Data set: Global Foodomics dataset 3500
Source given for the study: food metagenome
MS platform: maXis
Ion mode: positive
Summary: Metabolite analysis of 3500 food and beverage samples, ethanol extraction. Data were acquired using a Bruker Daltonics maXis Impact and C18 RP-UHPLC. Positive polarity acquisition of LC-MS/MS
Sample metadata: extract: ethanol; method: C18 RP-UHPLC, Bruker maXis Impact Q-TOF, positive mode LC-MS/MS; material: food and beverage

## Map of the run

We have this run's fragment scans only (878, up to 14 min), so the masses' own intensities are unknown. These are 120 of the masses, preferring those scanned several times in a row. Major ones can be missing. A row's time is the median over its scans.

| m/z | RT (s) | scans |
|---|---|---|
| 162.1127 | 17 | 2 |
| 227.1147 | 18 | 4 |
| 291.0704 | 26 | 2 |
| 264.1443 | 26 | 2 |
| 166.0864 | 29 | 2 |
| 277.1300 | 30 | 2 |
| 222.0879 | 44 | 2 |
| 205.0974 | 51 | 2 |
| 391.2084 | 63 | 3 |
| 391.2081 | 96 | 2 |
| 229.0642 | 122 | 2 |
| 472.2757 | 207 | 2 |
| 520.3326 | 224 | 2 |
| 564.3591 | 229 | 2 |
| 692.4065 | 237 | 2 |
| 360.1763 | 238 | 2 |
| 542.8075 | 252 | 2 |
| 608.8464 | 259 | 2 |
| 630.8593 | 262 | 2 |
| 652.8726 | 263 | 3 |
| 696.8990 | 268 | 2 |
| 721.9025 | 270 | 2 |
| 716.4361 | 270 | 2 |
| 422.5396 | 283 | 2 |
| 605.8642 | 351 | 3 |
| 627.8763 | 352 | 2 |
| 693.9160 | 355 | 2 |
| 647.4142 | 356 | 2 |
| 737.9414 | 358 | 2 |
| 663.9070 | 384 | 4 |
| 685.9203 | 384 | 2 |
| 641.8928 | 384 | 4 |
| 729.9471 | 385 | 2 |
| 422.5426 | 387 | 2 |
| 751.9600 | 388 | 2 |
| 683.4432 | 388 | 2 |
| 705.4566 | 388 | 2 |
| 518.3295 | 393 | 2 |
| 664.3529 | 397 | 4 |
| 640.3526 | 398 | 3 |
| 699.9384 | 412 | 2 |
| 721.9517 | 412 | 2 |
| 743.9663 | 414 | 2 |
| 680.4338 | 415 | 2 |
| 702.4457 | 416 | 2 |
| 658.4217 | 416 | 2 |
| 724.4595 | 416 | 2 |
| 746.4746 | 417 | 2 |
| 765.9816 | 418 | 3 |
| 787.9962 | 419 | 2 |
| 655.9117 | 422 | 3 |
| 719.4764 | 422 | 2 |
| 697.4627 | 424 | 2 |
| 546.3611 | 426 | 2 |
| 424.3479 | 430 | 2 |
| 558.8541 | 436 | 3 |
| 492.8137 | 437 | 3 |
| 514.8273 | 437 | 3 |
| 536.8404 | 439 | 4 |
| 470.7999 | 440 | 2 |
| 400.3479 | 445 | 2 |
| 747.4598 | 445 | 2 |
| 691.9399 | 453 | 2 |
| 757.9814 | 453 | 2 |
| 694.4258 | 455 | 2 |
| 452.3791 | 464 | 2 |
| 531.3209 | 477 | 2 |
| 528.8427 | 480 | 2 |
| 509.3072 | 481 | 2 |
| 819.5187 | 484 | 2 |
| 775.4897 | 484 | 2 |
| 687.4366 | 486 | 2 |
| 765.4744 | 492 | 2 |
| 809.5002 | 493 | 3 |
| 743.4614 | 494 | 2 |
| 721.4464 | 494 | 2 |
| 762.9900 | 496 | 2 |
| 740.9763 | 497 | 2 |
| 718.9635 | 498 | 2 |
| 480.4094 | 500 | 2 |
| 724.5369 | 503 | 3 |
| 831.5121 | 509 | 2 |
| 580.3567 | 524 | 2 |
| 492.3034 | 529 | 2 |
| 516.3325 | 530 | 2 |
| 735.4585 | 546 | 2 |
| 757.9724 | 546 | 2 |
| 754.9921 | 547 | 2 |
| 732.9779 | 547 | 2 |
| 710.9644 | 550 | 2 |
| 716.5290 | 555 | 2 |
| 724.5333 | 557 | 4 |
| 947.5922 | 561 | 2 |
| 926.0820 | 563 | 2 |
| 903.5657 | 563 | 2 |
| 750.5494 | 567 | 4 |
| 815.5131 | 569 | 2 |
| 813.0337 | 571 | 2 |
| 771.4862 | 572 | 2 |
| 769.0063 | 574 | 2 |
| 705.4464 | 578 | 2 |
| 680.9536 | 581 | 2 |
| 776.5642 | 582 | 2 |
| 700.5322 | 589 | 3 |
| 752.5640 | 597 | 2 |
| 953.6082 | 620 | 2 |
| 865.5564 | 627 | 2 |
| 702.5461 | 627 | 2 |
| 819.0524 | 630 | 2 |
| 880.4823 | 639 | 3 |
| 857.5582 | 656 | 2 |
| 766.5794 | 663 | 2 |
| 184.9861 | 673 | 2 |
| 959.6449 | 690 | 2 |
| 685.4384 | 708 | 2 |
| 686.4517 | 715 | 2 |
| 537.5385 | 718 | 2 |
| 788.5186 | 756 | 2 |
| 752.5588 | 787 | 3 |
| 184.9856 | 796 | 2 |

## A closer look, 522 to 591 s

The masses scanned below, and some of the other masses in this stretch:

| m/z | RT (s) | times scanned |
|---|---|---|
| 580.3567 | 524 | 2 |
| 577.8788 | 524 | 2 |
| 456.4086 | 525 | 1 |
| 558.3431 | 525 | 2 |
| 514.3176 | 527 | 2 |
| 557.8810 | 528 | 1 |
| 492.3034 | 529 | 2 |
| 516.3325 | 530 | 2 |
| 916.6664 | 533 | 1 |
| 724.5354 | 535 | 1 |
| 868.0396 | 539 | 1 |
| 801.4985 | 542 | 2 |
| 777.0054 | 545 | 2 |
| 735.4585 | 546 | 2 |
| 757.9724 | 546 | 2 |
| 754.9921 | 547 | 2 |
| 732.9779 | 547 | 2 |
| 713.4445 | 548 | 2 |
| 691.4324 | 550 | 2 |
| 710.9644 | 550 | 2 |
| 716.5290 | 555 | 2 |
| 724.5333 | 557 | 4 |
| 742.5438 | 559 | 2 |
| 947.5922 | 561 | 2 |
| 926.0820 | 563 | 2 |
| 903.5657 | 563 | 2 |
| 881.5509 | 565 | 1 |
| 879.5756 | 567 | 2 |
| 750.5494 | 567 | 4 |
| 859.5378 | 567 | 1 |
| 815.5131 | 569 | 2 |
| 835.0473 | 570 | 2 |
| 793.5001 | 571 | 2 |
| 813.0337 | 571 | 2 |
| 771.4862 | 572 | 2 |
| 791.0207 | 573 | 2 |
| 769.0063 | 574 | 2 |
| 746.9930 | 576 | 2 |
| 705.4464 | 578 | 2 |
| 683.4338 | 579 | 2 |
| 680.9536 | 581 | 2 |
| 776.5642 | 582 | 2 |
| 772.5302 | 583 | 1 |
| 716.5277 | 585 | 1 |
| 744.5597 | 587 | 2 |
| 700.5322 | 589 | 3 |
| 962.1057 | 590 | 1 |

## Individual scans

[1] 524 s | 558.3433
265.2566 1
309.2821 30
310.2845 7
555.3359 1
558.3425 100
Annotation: Candidate ion formulas, none certain: C32H48NO7+, score 0.17.

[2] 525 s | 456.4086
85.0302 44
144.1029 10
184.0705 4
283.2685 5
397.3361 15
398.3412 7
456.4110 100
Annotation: Fragment formulas: 397.3361 C24H45O4+, 144.1029 C7H14NO2+, 85.0302 C4H5O2+. Composition C27H54NO4+; not identified further. Estimated probability 1.00. Likely class: Fatty Acyls.

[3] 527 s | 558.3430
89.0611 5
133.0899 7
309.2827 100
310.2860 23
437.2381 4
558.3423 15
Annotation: Candidate ion formulas, none certain: C32H48NO7+, score 0.17. Fragments with one fitting formula: 89.0611 C4H9O2+.

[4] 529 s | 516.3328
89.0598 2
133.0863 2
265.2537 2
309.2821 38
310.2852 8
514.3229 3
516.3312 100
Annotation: Candidate ion formulas, none certain: C30H46NO6+, score 0.50.

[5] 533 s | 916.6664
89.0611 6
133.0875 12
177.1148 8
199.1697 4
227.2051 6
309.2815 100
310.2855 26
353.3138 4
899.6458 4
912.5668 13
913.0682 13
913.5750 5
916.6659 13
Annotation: Fragment formulas: 899.6458 C50H92O11P+, 309.2815 C20H37O2+, 199.1697 C12H23O2+. Level 4: C50H91O11P | [M+NH4]+.

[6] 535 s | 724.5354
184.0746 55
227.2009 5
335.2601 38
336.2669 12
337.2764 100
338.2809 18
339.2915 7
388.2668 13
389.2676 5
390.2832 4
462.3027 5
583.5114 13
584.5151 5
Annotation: Assigned ions: 337.2764 C21H37O3+, 335.2601 C21H35O3+. Tentative composition C41H75NO7P+. Estimated probability 0.73.

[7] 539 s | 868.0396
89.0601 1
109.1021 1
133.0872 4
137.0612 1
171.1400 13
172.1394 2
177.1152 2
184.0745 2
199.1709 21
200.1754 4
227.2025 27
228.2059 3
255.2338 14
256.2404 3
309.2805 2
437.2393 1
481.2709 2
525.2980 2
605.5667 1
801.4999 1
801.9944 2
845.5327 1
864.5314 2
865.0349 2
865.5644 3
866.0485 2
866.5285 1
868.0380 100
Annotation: Fragments with one fitting formula: 171.1400 C10H19O2+, 89.0601 C4H9O2+.

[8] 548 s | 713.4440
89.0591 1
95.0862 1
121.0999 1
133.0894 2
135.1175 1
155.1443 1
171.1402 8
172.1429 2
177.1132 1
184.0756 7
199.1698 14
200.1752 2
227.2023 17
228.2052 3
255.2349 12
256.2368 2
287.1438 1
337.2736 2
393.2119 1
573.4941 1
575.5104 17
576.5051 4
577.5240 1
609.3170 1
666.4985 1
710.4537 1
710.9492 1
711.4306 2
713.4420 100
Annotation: Fragments with one fitting formula: 171.1402 C10H19O2+, 95.0862 C7H11+, 89.0591 C4H9O2+.

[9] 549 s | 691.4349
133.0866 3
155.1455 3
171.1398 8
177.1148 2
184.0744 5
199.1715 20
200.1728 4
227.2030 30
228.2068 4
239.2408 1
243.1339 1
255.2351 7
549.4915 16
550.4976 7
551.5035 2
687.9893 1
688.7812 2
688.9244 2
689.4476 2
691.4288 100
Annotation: Ion C39H64O8P+, likely [M+H]+ of C39H63O8P; structure open. Estimated probability 0.81. Likely class: Glycerophospholipids. A better scan would help confirm this.

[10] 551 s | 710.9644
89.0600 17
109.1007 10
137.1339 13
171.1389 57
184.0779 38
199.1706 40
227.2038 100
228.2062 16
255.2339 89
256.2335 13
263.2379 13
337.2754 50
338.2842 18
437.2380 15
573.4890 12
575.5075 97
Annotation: Fragments with one fitting formula: 137.1339 C10H17+, 89.0600 C4H9O2+. Commonly read as 89.0600 (polyethylene glycol unit), though other structures fit.

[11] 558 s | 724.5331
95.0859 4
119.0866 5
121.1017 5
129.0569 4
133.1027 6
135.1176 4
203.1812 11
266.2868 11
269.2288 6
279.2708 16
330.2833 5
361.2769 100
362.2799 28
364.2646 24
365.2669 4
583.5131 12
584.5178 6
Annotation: Ion C41H75NO7P+, likely [M+H]+ of C41H74NO7P; structure open. Estimated probability 0.84. Likely class: Glycerophospholipids. A better scan would help confirm this.

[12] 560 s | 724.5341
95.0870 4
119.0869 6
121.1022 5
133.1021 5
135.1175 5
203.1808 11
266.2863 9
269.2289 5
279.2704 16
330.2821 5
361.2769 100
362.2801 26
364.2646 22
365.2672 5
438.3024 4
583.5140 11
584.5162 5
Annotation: Ion C41H75NO7P+, likely [M+H]+ of C41H74NO7P; structure open. Estimated probability 0.85. Likely class: Glycerophospholipids. A better scan would help confirm this.

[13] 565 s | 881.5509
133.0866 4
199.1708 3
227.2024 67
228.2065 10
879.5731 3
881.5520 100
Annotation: Tentative composition C46H82NaO14+. Another ion of the same compound would help confirm this. Estimated probability 0.77.

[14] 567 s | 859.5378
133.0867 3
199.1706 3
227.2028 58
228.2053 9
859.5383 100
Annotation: Ion C43H81NaO13P+, likely [M+Na]+ of C43H81O13P; structure open. A better scan would help confirm this. Estimated probability 0.75.

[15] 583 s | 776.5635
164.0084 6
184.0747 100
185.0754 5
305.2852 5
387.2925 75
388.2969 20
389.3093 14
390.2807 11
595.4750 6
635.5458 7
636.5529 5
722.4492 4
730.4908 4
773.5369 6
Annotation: Composition C45H79NO7P+; not identified further. Estimated probability 0.92. Likely class: Glycerophospholipids.

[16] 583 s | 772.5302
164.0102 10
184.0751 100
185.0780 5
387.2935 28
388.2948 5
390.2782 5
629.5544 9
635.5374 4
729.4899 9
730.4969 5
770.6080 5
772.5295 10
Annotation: Tentative composition C43H76NNaO7P+. Estimated probability 0.74. Likely class: Glycerophospholipids.

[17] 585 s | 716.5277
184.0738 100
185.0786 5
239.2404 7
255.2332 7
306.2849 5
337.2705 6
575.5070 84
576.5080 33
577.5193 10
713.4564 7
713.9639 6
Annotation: Tentative composition C39H75NO8P+. Estimated probability 0.90. Likely class: Glycerophospholipids. A better scan would help confirm this.

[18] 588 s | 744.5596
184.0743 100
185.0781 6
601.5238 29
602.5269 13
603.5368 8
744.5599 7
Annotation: Fragment formulas: 603.5368 C39H71O4+, 601.5238 C39H69O4+. Composition C41H79NO8P+; not identified further. Estimated probability 0.99. Likely class: Glycerophospholipids.

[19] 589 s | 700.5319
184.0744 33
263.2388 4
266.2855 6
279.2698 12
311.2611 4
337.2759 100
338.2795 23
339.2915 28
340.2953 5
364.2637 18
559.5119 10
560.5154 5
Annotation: Peaks explained: 559.5119 C37H67O3+, 339.2915 C21H39O3+, 337.2759 C21H37O3+, 279.2698 C19H35O+. Composition C39H75NO7P+; not identified further. Estimated probability 1.00. Likely class: Glycerophospholipids.

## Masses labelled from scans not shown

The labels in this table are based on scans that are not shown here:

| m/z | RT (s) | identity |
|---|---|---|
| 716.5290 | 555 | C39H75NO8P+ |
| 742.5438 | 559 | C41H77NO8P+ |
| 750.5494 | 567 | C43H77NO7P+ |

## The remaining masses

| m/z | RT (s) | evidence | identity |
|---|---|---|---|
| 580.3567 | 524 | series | probably an ethoxylated polymer, in a series 44.026 Da apart in neutral mass |
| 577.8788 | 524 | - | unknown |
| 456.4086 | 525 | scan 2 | C27H54NO4+ |
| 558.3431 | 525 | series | probably an ethoxylated polymer, in a series 44.026 Da apart in neutral mass |
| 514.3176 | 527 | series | probably an ethoxylated polymer, in a series 44.026 Da apart in neutral mass |
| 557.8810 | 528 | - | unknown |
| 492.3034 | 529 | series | probably an ethoxylated polymer, in a series 44.026 Da apart in neutral mass |
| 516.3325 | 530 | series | probably an ethoxylated polymer, in a series 44.026 Da apart in neutral mass |
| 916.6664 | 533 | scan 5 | probably C50H91O11P [M+NH4]+ |
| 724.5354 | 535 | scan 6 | tentatively C41H75NO7P+ |
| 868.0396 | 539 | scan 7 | unknown |
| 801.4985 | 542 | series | probably an ethoxylated polymer, in a series 44.026 Da apart in neutral mass |
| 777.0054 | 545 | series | probably an ethoxylated polymer, in a series 44.026 Da apart in neutral mass |
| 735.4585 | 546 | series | probably an ethoxylated polymer, in a series 44.026 Da apart in neutral mass |
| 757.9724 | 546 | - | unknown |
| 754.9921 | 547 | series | probably an ethoxylated polymer, in a series 44.026 Da apart in neutral mass |
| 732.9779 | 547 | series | probably an ethoxylated polymer, in a series 44.026 Da apart in neutral mass |
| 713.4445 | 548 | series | probably an ethoxylated polymer, in a series 44.026 Da apart in neutral mass |
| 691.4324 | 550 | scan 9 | probably C39H63O8P [M+H]+, in a PEG-type series, so probably a contaminant |
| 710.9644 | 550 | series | probably an ethoxylated polymer, in a series 44.026 Da apart in neutral mass |
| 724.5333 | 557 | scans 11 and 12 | probably C41H74NO7P [M+H]+ |
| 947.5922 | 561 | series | probably an ethoxylated polymer, in a series 44.026 Da apart in neutral mass |
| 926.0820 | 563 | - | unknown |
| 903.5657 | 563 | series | probably an ethoxylated polymer, in a series 44.026 Da apart in neutral mass |
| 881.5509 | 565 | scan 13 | tentatively C46H82NaO14+, in a PEG-type series, so probably a contaminant |
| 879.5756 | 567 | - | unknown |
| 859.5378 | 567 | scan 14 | probably C43H81O13P [M+Na]+, in a PEG-type series, so probably a contaminant |
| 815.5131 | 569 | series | probably an ethoxylated polymer, in a series 44.026 Da apart in neutral mass |
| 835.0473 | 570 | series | probably an ethoxylated polymer, in a series 44.026 Da apart in neutral mass |
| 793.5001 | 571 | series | probably an ethoxylated polymer, in a series 44.026 Da apart in neutral mass |
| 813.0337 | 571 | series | probably an ethoxylated polymer, in a series 44.026 Da apart in neutral mass |
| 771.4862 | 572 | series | probably an ethoxylated polymer, in a series 44.026 Da apart in neutral mass |
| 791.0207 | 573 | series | probably an ethoxylated polymer, in a series 44.026 Da apart in neutral mass |
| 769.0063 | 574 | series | probably an ethoxylated polymer, in a series 44.026 Da apart in neutral mass |
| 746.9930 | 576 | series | probably an ethoxylated polymer, in a series 44.026 Da apart in neutral mass |
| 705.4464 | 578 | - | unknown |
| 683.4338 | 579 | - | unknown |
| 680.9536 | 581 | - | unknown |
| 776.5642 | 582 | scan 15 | C45H79NO7P+ |
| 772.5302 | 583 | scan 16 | tentatively C43H76NNaO7P+ |
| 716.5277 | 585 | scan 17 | tentatively C39H75NO8P+ |
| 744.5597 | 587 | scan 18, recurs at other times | C41H79NO8P+ (perhaps background, or a peak's tail) |
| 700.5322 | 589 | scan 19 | C39H75NO7P+ |
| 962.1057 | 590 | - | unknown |